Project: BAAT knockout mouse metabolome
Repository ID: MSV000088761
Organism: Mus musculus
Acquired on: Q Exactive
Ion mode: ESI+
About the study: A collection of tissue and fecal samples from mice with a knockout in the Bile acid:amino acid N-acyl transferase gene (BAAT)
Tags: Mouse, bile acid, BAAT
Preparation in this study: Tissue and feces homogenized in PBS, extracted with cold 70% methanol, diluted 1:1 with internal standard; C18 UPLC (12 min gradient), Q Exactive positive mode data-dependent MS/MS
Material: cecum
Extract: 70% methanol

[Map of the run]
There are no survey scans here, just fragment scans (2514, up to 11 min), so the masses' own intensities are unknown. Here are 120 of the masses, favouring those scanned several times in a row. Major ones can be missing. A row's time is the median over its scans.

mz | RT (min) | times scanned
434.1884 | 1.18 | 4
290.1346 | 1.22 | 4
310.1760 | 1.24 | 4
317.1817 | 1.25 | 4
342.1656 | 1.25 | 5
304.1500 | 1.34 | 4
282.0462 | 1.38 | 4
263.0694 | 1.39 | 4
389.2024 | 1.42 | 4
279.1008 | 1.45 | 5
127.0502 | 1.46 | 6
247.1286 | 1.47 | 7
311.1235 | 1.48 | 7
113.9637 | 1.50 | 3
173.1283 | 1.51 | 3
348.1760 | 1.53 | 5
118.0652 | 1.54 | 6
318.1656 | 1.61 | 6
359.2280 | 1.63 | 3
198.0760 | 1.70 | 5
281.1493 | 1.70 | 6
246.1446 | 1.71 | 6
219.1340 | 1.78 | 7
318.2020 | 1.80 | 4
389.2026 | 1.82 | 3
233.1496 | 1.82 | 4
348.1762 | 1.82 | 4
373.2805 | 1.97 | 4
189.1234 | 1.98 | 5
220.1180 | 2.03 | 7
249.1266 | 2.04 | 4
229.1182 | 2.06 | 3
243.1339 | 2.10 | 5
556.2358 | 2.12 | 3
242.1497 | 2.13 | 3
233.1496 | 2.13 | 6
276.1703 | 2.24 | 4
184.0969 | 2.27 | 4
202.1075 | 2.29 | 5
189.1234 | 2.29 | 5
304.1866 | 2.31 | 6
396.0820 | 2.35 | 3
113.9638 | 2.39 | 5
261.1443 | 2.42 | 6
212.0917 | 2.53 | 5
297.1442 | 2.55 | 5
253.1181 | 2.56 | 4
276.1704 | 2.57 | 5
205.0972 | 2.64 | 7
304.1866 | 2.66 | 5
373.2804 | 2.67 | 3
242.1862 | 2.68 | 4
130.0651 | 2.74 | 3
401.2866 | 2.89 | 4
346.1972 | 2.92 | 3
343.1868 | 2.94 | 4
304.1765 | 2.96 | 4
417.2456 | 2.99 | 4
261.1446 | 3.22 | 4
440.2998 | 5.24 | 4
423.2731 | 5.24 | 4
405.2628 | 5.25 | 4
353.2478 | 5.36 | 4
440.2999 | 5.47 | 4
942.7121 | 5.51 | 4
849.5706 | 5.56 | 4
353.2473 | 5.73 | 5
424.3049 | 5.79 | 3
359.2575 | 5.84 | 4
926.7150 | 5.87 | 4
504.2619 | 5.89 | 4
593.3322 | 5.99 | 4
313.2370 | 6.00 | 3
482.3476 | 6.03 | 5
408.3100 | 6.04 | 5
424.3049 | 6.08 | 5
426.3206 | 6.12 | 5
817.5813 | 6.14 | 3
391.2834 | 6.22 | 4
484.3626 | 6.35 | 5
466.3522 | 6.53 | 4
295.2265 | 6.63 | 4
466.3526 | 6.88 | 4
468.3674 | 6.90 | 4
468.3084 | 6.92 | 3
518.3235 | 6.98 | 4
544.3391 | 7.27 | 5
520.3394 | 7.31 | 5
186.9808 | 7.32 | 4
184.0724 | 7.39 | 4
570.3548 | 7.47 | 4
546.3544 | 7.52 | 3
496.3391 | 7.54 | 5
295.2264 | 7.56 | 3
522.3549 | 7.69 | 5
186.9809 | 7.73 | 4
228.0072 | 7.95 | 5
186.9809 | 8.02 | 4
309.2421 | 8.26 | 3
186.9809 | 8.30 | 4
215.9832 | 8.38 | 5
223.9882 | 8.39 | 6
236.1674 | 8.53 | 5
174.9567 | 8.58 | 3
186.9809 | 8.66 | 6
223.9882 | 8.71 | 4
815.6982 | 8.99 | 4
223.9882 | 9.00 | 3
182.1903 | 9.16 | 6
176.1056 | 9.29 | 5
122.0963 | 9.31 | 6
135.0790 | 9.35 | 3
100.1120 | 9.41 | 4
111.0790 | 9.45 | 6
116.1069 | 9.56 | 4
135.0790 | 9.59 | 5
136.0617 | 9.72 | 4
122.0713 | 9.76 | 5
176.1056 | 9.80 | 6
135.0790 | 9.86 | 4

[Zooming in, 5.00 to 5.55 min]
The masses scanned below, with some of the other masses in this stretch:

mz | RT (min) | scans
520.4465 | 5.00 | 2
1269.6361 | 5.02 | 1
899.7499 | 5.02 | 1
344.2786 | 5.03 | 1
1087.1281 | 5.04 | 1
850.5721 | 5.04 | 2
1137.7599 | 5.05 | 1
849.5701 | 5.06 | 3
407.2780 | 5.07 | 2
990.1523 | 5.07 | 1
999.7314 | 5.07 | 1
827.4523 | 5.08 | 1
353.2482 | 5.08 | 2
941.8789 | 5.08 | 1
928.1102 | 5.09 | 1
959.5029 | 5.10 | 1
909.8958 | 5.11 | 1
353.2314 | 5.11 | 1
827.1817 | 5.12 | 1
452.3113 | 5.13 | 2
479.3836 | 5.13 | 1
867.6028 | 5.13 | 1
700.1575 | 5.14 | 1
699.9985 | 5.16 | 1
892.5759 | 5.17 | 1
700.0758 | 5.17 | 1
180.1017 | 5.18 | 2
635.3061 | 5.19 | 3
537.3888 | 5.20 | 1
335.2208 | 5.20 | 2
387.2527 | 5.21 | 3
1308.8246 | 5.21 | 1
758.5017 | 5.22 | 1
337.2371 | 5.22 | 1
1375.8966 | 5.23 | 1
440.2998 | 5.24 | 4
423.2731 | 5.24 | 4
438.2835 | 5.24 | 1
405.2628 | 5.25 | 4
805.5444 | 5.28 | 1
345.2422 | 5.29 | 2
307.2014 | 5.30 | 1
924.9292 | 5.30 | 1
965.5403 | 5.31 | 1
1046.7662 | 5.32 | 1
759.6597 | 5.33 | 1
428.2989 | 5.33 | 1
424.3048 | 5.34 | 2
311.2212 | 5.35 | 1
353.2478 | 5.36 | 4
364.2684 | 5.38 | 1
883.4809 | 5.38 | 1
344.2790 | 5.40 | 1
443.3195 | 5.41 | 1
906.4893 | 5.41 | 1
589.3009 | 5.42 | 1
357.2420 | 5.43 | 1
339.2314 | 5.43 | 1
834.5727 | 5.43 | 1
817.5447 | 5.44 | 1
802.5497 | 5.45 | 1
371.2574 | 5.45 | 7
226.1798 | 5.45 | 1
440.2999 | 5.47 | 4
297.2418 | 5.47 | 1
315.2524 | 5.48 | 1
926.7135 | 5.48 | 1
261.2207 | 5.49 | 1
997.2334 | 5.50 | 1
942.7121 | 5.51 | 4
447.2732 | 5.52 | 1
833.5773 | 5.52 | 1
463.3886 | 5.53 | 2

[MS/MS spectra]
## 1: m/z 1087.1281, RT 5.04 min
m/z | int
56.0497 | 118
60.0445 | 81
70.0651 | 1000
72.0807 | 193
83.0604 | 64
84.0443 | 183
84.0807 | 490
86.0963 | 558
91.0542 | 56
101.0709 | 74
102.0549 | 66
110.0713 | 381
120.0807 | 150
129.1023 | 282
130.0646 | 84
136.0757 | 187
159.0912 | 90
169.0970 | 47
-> Small ions: 159.0912 C10H11N2+, 136.0757 C8H10NO+, 130.0646 C9H8N+, 129.1023 C6H13N2O+, 120.0807 C8H10N+, 110.0713 C5H8N3+, 102.0549 C4H8NO2+, 101.0709 C4H9N2O+, 91.0542 C7H7+, 86.0963 C5H12N+, 84.0807 C5H10N+, 84.0443 C4H6NO+, 83.0604 C4H7N2+, 72.0807 C4H10N+, 70.0651 C4H8N+, 60.0445 C2H6NO+, 56.0497 C3H6N+. Possible markers: 136.0757 (tyrosine immonium), 110.0713 (histidine immonium), 86.0963 (leucine or isoleucine immonium). No confident formula. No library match.

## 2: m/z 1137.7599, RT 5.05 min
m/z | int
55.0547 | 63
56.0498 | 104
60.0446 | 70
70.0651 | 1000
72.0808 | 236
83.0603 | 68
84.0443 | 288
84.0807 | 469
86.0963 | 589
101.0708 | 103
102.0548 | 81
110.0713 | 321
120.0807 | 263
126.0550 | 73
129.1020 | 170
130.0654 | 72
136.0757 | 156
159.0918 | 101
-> Small ions: 159.0918 C10H11N2+, 136.0757 C8H10NO+, 130.0654 C9H8N+, 129.1020 C6H13N2O+, 126.0550 C6H8NO2+, 120.0807 C8H10N+, 110.0713 C5H8N3+, 102.0548 C4H8NO2+, 101.0708 C4H9N2O+, 86.0963 C5H12N+, 84.0807 C5H10N+, 84.0443 C4H6NO+, 83.0603 C4H7N2+, 72.0808 C4H10N+, 70.0651 C4H8N+, 60.0446 C2H6NO+, 56.0498 C3H6N+, 55.0547 C4H7+. Possible markers: 136.0757 (tyrosine immonium), 120.0807 (phenylalanine immonium), 110.0713 (histidine immonium). No confident formula. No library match.

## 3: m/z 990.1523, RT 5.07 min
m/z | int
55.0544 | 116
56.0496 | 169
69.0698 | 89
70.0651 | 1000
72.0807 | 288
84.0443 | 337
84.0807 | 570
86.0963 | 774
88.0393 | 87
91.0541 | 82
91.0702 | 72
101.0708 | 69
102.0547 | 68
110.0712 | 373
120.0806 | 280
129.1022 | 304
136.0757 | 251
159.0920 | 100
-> Small ions: 159.0920 C10H11N2+, 136.0757 C8H10NO+, 129.1022 C6H13N2O+, 120.0806 C8H10N+, 110.0712 C5H8N3+, 102.0547 C4H8NO2+, 101.0708 C4H9N2O+, 91.0541 C7H7+, 88.0393 C3H6NO2+, 86.0963 C5H12N+, 84.0807 C5H10N+, 84.0443 C4H6NO+, 72.0807 C4H10N+, 70.0651 C4H8N+, 69.0698 C5H9+, 56.0496 C3H6N+, 55.0544 C4H7+. Possible markers: 136.0757 (tyrosine immonium), 120.0806 (phenylalanine immonium), 110.0712 (histidine immonium). No confident formula. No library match.

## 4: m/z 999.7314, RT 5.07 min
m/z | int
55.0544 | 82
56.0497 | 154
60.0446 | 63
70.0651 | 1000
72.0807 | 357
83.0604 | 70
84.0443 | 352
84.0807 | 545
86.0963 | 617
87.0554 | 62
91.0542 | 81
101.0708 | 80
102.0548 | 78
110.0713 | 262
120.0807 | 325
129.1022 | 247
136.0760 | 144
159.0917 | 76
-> Small ions: 159.0917 C10H11N2+, 136.0760 C8H10NO+, 129.1022 C6H13N2O+, 120.0807 C8H10N+, 110.0713 C5H8N3+, 102.0548 C4H8NO2+, 101.0708 C4H9N2O+, 91.0542 C7H7+, 87.0554 C3H7N2O+, 86.0963 C5H12N+, 84.0807 C5H10N+, 84.0443 C4H6NO+, 83.0604 C4H7N2+, 72.0807 C4H10N+, 70.0651 C4H8N+, 60.0446 C2H6NO+, 56.0497 C3H6N+, 55.0544 C4H7+. Possible markers: 120.0807 (phenylalanine immonium), 110.0713 (histidine immonium), 86.0963 (leucine or isoleucine immonium). No confident formula. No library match.

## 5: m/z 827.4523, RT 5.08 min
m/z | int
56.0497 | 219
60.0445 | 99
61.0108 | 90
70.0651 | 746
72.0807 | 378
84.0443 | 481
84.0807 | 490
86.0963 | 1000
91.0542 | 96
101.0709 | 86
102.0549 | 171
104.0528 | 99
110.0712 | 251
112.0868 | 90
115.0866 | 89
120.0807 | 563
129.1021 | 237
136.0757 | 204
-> Small ions: 136.0757 C8H10NO+, 129.1021 C6H13N2O+, 120.0807 C8H10N+, 115.0866 C5H11N2O+, 112.0868 C5H10N3+, 110.0712 C5H8N3+, 102.0549 C4H8NO2+, 101.0709 C4H9N2O+, 91.0542 C7H7+, 86.0963 C5H12N+, 84.0807 C5H10N+, 84.0443 C4H6NO+, 72.0807 C4H10N+, 70.0651 C4H8N+, 60.0445 C2H6NO+, 56.0497 C3H6N+. Possible markers: 136.0757 (tyrosine immonium), 120.0807 (phenylalanine immonium), 110.0712 (histidine immonium). No confident formula. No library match.

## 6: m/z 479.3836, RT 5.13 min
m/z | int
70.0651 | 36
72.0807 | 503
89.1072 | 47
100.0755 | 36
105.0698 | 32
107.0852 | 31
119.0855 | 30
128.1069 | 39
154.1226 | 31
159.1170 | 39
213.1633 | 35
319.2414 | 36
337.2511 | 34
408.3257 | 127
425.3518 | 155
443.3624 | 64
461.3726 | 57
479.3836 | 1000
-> C28H50N2O4, seen as [M+H]+. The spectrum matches Putrescine-CA, C1CC(C(C)CCC(=O)NCCCCN)C2(C)C(O)CC3C(C(O)CC4CC(O)CCC43C)C12 (MSI level 2).
Annotated peaks: 72.0807 = C4H10N+ (*CCCCN) | 89.1072 = C4H13N2+ (*NCCCCN) | 100.0755 = C5H10NO+ | 105.0698 = C8H9+ | 107.0852 = C8H11+ | 119.0855 = C9H11+ | 128.1069 = C7H14NO+ | 154.1226 = C9H16NO+ | 159.1170 = C12H15+ | 213.1633 = C16H21+ | 408.3257 = C28H42NO+ | 425.3518 = C28H45N2O+ | 443.3624 = C28H47N2O2+ | 461.3726 = C28H49N2O3+ | 479.3836 = precursor

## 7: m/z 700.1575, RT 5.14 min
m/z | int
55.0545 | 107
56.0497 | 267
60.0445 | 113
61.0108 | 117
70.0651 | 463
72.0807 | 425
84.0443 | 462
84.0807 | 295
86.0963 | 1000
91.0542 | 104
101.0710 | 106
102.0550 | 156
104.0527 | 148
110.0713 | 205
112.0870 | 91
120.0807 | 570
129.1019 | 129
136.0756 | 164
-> Small ions: 136.0756 C8H10NO+, 129.1019 C6H13N2O+, 120.0807 C8H10N+, 112.0870 C5H10N3+, 110.0713 C5H8N3+, 102.0550 C4H8NO2+, 101.0710 C4H9N2O+, 91.0542 C7H7+, 86.0963 C5H12N+, 84.0807 C5H10N+, 84.0443 C4H6NO+, 72.0807 C4H10N+, 70.0651 C4H8N+, 60.0445 C2H6NO+, 56.0497 C3H6N+, 55.0545 C4H7+. Possible markers: 136.0756 (tyrosine immonium), 120.0807 (phenylalanine immonium), 110.0713 (histidine immonium). No confident formula. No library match.

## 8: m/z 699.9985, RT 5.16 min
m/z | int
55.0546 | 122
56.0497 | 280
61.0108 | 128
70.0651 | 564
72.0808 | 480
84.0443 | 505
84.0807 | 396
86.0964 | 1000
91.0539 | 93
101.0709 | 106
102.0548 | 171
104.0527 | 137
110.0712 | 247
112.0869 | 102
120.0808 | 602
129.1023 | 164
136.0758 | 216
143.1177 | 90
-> Small ions: 143.1177 C7H15N2O+, 136.0758 C8H10NO+, 129.1023 C6H13N2O+, 120.0808 C8H10N+, 112.0869 C5H10N3+, 110.0712 C5H8N3+, 102.0548 C4H8NO2+, 101.0709 C4H9N2O+, 91.0539 C7H7+, 86.0964 C5H12N+, 84.0807 C5H10N+, 84.0443 C4H6NO+, 72.0808 C4H10N+, 70.0651 C4H8N+, 56.0497 C3H6N+, 55.0546 C4H7+. Possible markers: 136.0758 (tyrosine immonium), 120.0808 (phenylalanine immonium), 110.0712 (histidine immonium). No confident formula. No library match.

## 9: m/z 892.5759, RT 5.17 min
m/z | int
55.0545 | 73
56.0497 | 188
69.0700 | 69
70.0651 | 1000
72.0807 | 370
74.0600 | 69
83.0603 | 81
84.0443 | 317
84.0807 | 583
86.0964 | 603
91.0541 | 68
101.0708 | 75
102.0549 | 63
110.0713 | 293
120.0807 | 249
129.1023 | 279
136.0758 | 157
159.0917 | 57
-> Small ions: 159.0917 C10H11N2+, 136.0758 C8H10NO+, 129.1023 C6H13N2O+, 120.0807 C8H10N+, 110.0713 C5H8N3+, 102.0549 C4H8NO2+, 101.0708 C4H9N2O+, 91.0541 C7H7+, 86.0964 C5H12N+, 84.0807 C5H10N+, 84.0443 C4H6NO+, 83.0603 C4H7N2+, 74.0600 C3H8NO+, 72.0807 C4H10N+, 70.0651 C4H8N+, 69.0700 C5H9+, 56.0497 C3H6N+, 55.0545 C4H7+. Possible markers: 136.0758 (tyrosine immonium), 120.0807 (phenylalanine immonium), 110.0713 (histidine immonium). No confident formula. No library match.

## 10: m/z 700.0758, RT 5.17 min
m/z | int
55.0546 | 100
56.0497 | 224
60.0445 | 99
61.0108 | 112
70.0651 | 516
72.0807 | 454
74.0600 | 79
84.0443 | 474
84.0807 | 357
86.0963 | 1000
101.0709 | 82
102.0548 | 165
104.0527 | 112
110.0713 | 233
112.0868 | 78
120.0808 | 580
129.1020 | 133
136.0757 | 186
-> Small ions: 136.0757 C8H10NO+, 129.1020 C6H13N2O+, 120.0808 C8H10N+, 112.0868 C5H10N3+, 110.0713 C5H8N3+, 102.0548 C4H8NO2+, 101.0709 C4H9N2O+, 86.0963 C5H12N+, 84.0807 C5H10N+, 84.0443 C4H6NO+, 74.0600 C3H8NO+, 72.0807 C4H10N+, 70.0651 C4H8N+, 60.0445 C2H6NO+, 56.0497 C3H6N+, 55.0546 C4H7+. Possible markers: 136.0757 (tyrosine immonium), 120.0808 (phenylalanine immonium), 110.0713 (histidine immonium). No confident formula. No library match.

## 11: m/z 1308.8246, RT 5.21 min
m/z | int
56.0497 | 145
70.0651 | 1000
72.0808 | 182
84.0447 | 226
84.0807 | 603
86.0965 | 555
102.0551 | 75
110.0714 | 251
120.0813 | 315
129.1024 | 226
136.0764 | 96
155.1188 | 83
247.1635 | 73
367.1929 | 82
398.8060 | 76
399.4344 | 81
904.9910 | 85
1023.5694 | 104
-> Tentative composition C61H110N15O16+. Estimated probability 0.81.
Annotated peaks: 56.0497 = C3H6N+ | 70.0651 = C4H8N+ | 72.0808 = C4H10N+ | 84.0447 = C4H6NO+ | 84.0807 = C5H10N+ | 86.0965 = C5H12N+ | 102.0551 = C4H8NO2+ | 110.0714 = C5H8N3+ | 120.0813 = C8H10N+ | 129.1024 = C6H13N2O+ | 136.0764 = C8H10NO+ | 1023.5694 = C47H79N10O15+

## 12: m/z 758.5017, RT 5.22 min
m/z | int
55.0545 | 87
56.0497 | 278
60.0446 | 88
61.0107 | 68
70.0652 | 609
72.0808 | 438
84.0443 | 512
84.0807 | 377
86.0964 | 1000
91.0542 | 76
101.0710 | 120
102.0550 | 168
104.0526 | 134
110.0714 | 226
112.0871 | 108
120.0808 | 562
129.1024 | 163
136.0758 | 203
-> Small ions: 136.0758 C8H10NO+, 129.1024 C6H13N2O+, 120.0808 C8H10N+, 112.0871 C5H10N3+, 110.0714 C5H8N3+, 102.0550 C4H8NO2+, 101.0710 C4H9N2O+, 91.0542 C7H7+, 86.0964 C5H12N+, 84.0807 C5H10N+, 84.0443 C4H6NO+, 72.0808 C4H10N+, 70.0652 C4H8N+, 60.0446 C2H6NO+, 56.0497 C3H6N+, 55.0545 C4H7+. Possible markers: 136.0758 (tyrosine immonium), 120.0808 (phenylalanine immonium), 110.0714 (histidine immonium). No confident formula. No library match.

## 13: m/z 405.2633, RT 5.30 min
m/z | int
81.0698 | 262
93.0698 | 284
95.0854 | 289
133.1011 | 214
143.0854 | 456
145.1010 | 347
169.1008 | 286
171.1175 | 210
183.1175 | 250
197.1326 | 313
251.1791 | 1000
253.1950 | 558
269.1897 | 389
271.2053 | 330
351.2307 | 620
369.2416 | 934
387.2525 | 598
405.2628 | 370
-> Composition C24H37O5+; not identified further. Estimated probability 1.00. Likely class: Steroids and steroid derivatives.
Annotated peaks: 81.0698 = C6H9+ | 93.0698 = C7H9+ | 95.0854 = C7H11+ | 133.1011 = C10H13+ | 143.0854 = C11H11+ | 145.1010 = C11H13+ | 169.1008 = C13H13+ | 171.1175 = C13H15+ | 183.1175 = C14H15+ | 197.1326 = C15H17+ | 253.1950 = C19H25+ | 269.1897 = C19H25O+ | 271.2053 = C19H27O+ | 351.2307 = C24H31O2+ | 369.2416 = C24H33O3+ | 387.2525 = C24H35O4+ | 405.2628 = precursor

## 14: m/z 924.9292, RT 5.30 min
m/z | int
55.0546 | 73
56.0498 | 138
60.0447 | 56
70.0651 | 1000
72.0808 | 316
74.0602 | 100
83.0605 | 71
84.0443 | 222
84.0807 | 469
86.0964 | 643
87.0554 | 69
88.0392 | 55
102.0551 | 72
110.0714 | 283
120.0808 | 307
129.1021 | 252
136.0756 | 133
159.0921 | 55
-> Small ions: 159.0921 C10H11N2+, 136.0756 C8H10NO+, 129.1021 C6H13N2O+, 120.0808 C8H10N+, 110.0714 C5H8N3+, 102.0551 C4H8NO2+, 88.0392 C3H6NO2+, 87.0554 C3H7N2O+, 86.0964 C5H12N+, 84.0807 C5H10N+, 84.0443 C4H6NO+, 83.0605 C4H7N2+, 74.0602 C3H8NO+, 72.0808 C4H10N+, 70.0651 C4H8N+, 60.0447 C2H6NO+, 56.0498 C3H6N+, 55.0546 C4H7+. Possible markers: 120.0808 (phenylalanine immonium), 110.0714 (histidine immonium), 86.0964 (leucine or isoleucine immonium). No confident formula. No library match.

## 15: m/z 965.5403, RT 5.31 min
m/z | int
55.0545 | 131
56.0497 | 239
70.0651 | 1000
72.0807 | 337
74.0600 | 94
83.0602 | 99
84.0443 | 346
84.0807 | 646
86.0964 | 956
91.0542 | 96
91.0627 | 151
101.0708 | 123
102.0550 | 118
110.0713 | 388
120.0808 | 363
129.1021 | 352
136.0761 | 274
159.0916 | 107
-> Small ions: 159.0916 C10H11N2+, 136.0761 C8H10NO+, 129.1021 C6H13N2O+, 120.0808 C8H10N+, 110.0713 C5H8N3+, 102.0550 C4H8NO2+, 101.0708 C4H9N2O+, 91.0542 C7H7+, 86.0964 C5H12N+, 84.0807 C5H10N+, 84.0443 C4H6NO+, 83.0602 C4H7N2+, 74.0600 C3H8NO+, 72.0807 C4H10N+, 70.0651 C4H8N+, 56.0497 C3H6N+, 55.0545 C4H7+. Possible markers: 136.0761 (tyrosine immonium), 120.0808 (phenylalanine immonium), 110.0713 (histidine immonium). No confident formula. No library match.

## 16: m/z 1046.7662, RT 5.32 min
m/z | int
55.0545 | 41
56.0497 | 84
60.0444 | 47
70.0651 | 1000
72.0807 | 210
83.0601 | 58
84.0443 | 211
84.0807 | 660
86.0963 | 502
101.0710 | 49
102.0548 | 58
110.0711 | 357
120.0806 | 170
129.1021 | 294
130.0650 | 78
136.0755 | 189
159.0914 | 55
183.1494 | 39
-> Small ions: 159.0914 C10H11N2+, 136.0755 C8H10NO+, 130.0650 C9H8N+, 129.1021 C6H13N2O+, 120.0806 C8H10N+, 110.0711 C5H8N3+, 102.0548 C4H8NO2+, 86.0963 C5H12N+, 84.0807 C5H10N+, 84.0443 C4H6NO+, 83.0601 C4H7N2+, 72.0807 C4H10N+, 70.0651 C4H8N+, 56.0497 C3H6N+. Possible markers: 136.0755 (tyrosine immonium), 120.0806 (phenylalanine immonium), 110.0711 (histidine immonium). No confident formula. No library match.

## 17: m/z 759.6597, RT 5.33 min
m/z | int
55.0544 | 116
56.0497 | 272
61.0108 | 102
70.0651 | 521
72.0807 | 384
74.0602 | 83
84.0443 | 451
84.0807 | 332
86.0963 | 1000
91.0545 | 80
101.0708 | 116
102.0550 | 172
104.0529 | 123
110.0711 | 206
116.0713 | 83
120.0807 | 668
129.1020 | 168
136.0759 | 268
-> Small ions: 136.0759 C8H10NO+, 129.1020 C6H13N2O+, 120.0807 C8H10N+, 110.0711 C5H8N3+, 102.0550 C4H8NO2+, 101.0708 C4H9N2O+, 91.0545 C7H7+, 86.0963 C5H12N+, 84.0807 C5H10N+, 84.0443 C4H6NO+, 74.0602 C3H8NO+, 72.0807 C4H10N+, 70.0651 C4H8N+, 56.0497 C3H6N+, 55.0544 C4H7+. Possible markers: 136.0759 (tyrosine immonium), 120.0807 (phenylalanine immonium), 110.0711 (histidine immonium). Candidate ion formulas, none certain: C47H87N2O5+ 0.38. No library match.

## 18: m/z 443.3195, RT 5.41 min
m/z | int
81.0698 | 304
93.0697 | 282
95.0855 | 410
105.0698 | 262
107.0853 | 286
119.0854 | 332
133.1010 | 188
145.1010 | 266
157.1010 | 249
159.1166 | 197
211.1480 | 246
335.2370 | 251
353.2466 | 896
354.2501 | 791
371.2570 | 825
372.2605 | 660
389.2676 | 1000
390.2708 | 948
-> C24H44NO6+; most likely C24H40O6 as [M+NH4]+. No structure assigned. Estimated probability 0.87. Likely class: Steroids and steroid derivatives. The selected precursor is its M+1 isotope peak.

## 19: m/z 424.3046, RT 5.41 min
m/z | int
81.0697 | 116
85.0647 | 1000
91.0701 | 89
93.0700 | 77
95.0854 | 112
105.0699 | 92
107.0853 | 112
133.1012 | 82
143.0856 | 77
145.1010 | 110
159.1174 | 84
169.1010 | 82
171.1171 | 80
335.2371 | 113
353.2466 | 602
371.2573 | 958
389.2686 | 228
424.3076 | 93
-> Tentatively 3-Dehydrocholic acid, CC(CCC(=O)O)C1CCC2C3C(O)CC4CC(=O)CCC4(C)C3CC(O)C12C (C24H38O5, [M+NH4]+). Estimated probability 0.50. Likely class: Steroids and steroid derivatives.
Annotated peaks: 81.0697 = C6H9+ | 85.0647 = C5H9O+ | 93.0700 = C7H9+ | 95.0854 = C7H11+ | 105.0699 = C8H9+ | 107.0853 = C8H11+ | 133.1012 = C10H13+ | 143.0856 = C11H11+ | 145.1010 = C11H13+ | 159.1174 = C12H15+ | 169.1010 = C13H13+ | 171.1171 = C13H15+ | 335.2371 = C24H31O+ | 353.2466 = C24H33O2+ | 371.2573 = C24H35O3+ | 389.2686 = C24H37O4+ | 424.3076 = precursor
Chance of each structure for C24H38O5 [M+NH4]+: 3-Dehydrocholic acid, CC(CCC(=O)O)C1CCC2C3C(O)CC4CC(=O)CCC4(C)C3CC(O)C12C 0.50 | 6alpha,7alpha-Dihydroxy-3-oxo-5beta-cholan-24-oic Acid, CC(CCC(=O)O)C1CCC2C3C(O)C(O)C4CC(=O)CCC4(C)C3CCC12C 0.06 | 6beta,12alpha-Dihydroxy-3-oxo-5beta-cholan-24-oic Acid, CC(CCC(=O)O)C1CCC2C3CC(O)C4CC(=O)CCC4(C)C3CC(O)C12C 0.05 | CC(CCC(=O)O)C1CCC2C3CCC4CC(O)CC(=O)C4(C)C3CC(O)C12C 0.05 | not listed 0.34

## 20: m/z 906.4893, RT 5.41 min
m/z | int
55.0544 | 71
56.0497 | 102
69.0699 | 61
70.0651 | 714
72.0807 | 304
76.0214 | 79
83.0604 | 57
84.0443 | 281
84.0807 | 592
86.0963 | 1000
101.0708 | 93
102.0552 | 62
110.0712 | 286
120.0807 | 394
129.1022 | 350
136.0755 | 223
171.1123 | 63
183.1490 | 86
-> Small ions: 136.0755 C8H10NO+, 129.1022 C6H13N2O+, 120.0807 C8H10N+, 110.0712 C5H8N3+, 102.0552 C4H8NO2+, 101.0708 C4H9N2O+, 86.0963 C5H12N+, 84.0807 C5H10N+, 84.0443 C4H6NO+, 83.0604 C4H7N2+, 72.0807 C4H10N+, 70.0651 C4H8N+, 69.0699 C5H9+, 56.0497 C3H6N+, 55.0544 C4H7+. Possible markers: 136.0755 (tyrosine immonium), 120.0807 (phenylalanine immonium), 110.0712 (histidine immonium). No confident formula. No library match.

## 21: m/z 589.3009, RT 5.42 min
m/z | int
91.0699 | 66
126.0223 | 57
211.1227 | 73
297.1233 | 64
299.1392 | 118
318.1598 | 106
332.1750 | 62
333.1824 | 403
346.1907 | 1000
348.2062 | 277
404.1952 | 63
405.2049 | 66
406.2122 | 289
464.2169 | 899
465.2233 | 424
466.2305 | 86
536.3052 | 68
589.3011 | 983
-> C33H41N4O6+; most likely C33H40N4O6 as [M+H]+. No structure assigned. Estimated probability 0.84. Likely class: Tetrapyrroles and derivatives.
Annotated peaks: 211.1227 = C14H15N2+ | 297.1233 = C17H17N2O3+ | 299.1392 = C17H19N2O3+ | 318.1598 = C20H20N3O+ | 332.1750 = C21H22N3O+ | 333.1824 = C21H23N3O+• | 346.1907 = C22H24N3O+ | 348.2062 = C22H26N3O+ | 404.1952 = C24H26N3O3+ | 405.2049 = C26H29O4+ | 406.2122 = C24H28N3O3+ | 464.2169 = C26H30N3O5+ | 589.3011 = precursor
Chance of each structure for C33H40N4O6 [M+H]+: CC=C1C(=CC2=NC(=Cc3[nH]c(CC4NC(=O)C(CC)=C4C)c(C)c3CCC(=O)O)C(CCC(=O)O)=C2C)NC(=O)C1C (in silico) 0.10 | not listed 0.90

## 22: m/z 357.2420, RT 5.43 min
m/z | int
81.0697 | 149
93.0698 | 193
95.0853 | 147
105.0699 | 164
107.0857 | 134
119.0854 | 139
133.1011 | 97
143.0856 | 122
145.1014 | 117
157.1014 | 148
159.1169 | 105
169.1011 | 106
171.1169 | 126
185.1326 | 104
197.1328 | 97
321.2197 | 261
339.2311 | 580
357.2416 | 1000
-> Composition C23H33O3+; not identified further. Estimated probability 0.99. Likely class: Steroids and steroid derivatives.
Annotated peaks: 81.0697 = C6H9+ | 93.0698 = C7H9+ | 95.0853 = C7H11+ | 105.0699 = C8H9+ | 107.0857 = C8H11+ | 119.0854 = C9H11+ | 133.1011 = C10H13+ | 143.0856 = C11H11+ | 145.1014 = C11H13+ | 157.1014 = C12H13+ | 159.1169 = C12H15+ | 169.1011 = C13H13+ | 171.1169 = C13H15+ | 185.1326 = C14H17+ | 197.1328 = C15H17+ | 339.2311 = C23H31O2+ | 357.2416 = precursor

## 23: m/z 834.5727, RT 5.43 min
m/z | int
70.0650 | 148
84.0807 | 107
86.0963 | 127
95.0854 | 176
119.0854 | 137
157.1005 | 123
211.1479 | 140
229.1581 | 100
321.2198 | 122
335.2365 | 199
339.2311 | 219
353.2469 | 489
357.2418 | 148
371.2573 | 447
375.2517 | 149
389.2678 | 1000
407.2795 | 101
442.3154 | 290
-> Small ions: 157.1005 C12H13+, 119.0854 C9H11+, 95.0854 C7H11+, 86.0963 C5H12N+, 84.0807 C5H10N+, 70.0650 C4H8N+. No confident formula. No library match.

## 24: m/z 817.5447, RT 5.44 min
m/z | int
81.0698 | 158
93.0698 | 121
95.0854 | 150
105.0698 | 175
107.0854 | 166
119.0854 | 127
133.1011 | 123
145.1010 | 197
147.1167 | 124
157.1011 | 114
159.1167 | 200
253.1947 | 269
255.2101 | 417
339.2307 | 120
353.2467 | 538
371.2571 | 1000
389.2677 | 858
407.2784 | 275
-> Small ions: 159.1167 C12H15+, 157.1011 C12H13+, 147.1167 C11H15+, 145.1010 C11H13+, 133.1011 C10H13+, 119.0854 C9H11+, 107.0854 C8H11+, 105.0698 C8H9+, 95.0854 C7H11+, 93.0698 C7H9+, 81.0698 C6H9+. No confident formula. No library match.

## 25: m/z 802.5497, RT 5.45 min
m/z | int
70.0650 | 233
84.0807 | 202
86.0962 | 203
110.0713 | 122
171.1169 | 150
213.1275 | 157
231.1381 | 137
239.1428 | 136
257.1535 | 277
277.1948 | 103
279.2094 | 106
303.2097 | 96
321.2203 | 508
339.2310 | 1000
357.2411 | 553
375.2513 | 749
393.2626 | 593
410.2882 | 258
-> Small ions: 171.1169 C13H15+, 110.0713 C5H8N3+, 86.0962 C5H12N+, 84.0807 C5H10N+, 70.0650 C4H8N+. Possible markers: 86.0962 (leucine or isoleucine immonium), 84.0807 (lysine or pipecolate immonium), 70.0650 (proline immonium). No confident formula. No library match.

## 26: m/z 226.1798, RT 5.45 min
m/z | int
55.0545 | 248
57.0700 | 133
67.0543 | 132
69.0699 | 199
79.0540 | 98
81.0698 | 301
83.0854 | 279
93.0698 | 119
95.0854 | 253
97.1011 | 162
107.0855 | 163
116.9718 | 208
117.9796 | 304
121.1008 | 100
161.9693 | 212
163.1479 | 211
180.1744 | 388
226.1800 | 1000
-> Tentative composition C13H24NO2+. Estimated probability 0.81.
Annotated peaks: 55.0545 = C4H7+ | 57.0700 = C4H9+ | 67.0543 = C5H7+ | 69.0699 = C5H9+ | 79.0540 = C6H7+ | 81.0698 = C6H9+ | 83.0854 = C6H11+ | 93.0698 = C7H9+ | 95.0854 = C7H11+ | 97.1011 = C7H13+ | 107.0855 = C8H11+ | 121.1008 = C9H13+ | 163.1479 = C12H19+ | 180.1744 = C12H22N+ | 226.1800 = precursor
Chance of each structure for C13H25NO3 [M+H-H2O]+: 13-amino-13-oxotridecanoic acid, NC(=O)CCCCCCCCCCCC(=O)O (in silico) 0.11 | not listed 0.89

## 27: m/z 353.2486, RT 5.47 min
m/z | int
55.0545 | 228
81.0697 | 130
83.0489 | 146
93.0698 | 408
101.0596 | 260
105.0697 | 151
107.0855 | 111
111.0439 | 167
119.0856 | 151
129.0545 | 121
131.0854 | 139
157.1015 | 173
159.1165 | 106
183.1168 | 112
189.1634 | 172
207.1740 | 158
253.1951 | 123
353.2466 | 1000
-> Tentative composition C24H33O2+. Estimated probability 0.66.
Annotated peaks: 55.0545 = C4H7+ | 81.0697 = C6H9+ | 83.0489 = C5H7O+ | 93.0698 = C7H9+ | 101.0596 = C5H9O2+ | 105.0697 = C8H9+ | 107.0855 = C8H11+ | 111.0439 = C6H7O2+ | 119.0856 = C9H11+ | 131.0854 = C10H11+ | 157.1015 = C12H13+ | 159.1165 = C12H15+ | 183.1168 = C14H15+ | 189.1634 = C14H21+ | 207.1740 = C14H23O+ | 253.1951 = C19H25+ | 353.2466 = precursor

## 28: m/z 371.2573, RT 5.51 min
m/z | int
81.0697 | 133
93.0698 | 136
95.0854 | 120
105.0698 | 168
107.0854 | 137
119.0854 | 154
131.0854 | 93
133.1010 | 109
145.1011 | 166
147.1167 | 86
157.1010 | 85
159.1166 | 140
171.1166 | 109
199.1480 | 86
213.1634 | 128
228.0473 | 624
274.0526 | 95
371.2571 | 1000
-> Small ions: 171.1166 C13H15+, 159.1166 C12H15+, 157.1010 C12H13+, 147.1167 C11H15+, 145.1011 C11H13+, 133.1010 C10H13+, 131.0854 C10H11+, 119.0854 C9H11+, 107.0854 C8H11+, 105.0698 C8H9+, 95.0854 C7H11+, 93.0698 C7H9+, 81.0697 C6H9+. No confident formula. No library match.

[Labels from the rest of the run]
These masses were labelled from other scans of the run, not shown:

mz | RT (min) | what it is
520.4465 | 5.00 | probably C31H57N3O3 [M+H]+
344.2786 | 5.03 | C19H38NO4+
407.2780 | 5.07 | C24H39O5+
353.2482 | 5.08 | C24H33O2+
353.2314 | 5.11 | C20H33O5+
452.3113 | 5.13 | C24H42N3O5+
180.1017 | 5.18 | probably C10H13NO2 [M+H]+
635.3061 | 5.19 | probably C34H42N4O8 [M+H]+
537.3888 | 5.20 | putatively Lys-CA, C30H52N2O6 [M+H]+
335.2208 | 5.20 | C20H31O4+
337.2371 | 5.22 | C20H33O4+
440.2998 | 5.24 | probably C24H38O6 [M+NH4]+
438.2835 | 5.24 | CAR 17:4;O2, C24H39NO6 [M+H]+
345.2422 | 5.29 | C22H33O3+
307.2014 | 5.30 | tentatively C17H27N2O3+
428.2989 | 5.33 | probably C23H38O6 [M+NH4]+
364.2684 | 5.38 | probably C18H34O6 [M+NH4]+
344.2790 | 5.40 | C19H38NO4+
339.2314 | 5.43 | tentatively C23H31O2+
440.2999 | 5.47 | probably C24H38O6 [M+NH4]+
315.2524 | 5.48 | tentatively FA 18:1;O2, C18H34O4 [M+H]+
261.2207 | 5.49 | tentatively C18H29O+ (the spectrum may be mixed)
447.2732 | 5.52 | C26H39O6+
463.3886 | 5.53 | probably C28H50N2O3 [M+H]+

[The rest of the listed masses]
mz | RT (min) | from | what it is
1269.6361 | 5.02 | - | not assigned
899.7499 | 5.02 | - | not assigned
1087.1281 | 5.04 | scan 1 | not assigned
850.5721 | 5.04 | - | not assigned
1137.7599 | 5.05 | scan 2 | not assigned
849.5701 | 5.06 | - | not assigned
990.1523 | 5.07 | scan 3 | not assigned
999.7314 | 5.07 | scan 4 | not assigned
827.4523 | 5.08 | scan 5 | not assigned
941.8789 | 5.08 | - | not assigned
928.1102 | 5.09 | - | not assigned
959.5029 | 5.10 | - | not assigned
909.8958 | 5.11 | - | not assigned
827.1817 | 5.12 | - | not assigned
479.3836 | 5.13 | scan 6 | putatively Putrescine-CA, C28H50N2O4 [M+H]+
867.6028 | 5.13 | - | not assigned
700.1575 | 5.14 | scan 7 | not assigned
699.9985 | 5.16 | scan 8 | not assigned
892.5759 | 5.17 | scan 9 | not assigned
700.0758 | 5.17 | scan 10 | not assigned
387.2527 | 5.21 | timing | probably [M+H-2H2O]+ of the molecule that gives 440.2998 (C24H38O6)
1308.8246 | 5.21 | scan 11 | tentatively C61H110N15O16+
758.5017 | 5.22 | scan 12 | not assigned
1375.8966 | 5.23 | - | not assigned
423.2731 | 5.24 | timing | probably [M+H]+ of the molecule that gives 440.2998 (C24H38O6)
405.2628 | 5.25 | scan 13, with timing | probably [M+H-H2O]+ of the molecule that gives 440.2998 (C24H38O6)
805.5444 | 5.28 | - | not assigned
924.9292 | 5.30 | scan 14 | not assigned
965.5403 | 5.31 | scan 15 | not assigned
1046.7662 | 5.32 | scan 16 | not assigned
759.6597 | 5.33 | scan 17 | not assigned
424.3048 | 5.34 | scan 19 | tentatively 3-Dehydrocholic acid, C24H38O5 [M+NH4]+
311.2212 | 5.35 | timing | probably [M+H-2H2O]+ of the molecule that gives 364.2684 (C18H34O6)
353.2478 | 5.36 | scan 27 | tentatively C24H33O2+
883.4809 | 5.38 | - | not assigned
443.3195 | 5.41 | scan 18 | perhaps an isotope peak of C24H44NO6+
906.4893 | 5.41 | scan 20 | not assigned
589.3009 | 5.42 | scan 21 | probably C33H40N4O6 [M+H]+
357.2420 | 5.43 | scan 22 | C23H33O3+
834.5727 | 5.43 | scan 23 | not assigned
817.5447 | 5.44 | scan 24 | not assigned
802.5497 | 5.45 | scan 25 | not assigned
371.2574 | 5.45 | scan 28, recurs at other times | not assigned (perhaps background, or a peak's tail)
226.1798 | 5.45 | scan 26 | tentatively C13H24NO2+
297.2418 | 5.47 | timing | probably [M+H-H2O]+ of the molecule that gives 315.2524 (tentatively FA 18:1;O2)
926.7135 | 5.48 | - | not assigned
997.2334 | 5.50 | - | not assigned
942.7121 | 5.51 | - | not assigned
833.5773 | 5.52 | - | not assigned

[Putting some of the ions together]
- At 5.24 min, 4 masses probably come from one molecule, C24H38O6: 440.2998 [M+NH4]+, 423.2731 [M+H]+, 405.2628 [M+H-H2O]+ and 387.2527 [M+H-2H2O]+.
- At 5.38 min, 2 masses probably come from one molecule, C18H34O6: 364.2684 [M+NH4]+ and 311.2212 [M+H-2H2O]+.
- At 5.48 min, 2 masses probably come from one molecule, tentatively FA 18:1;O2 (C18H34O4): 315.2524 [M+H]+ and 297.2418 [M+H-H2O]+.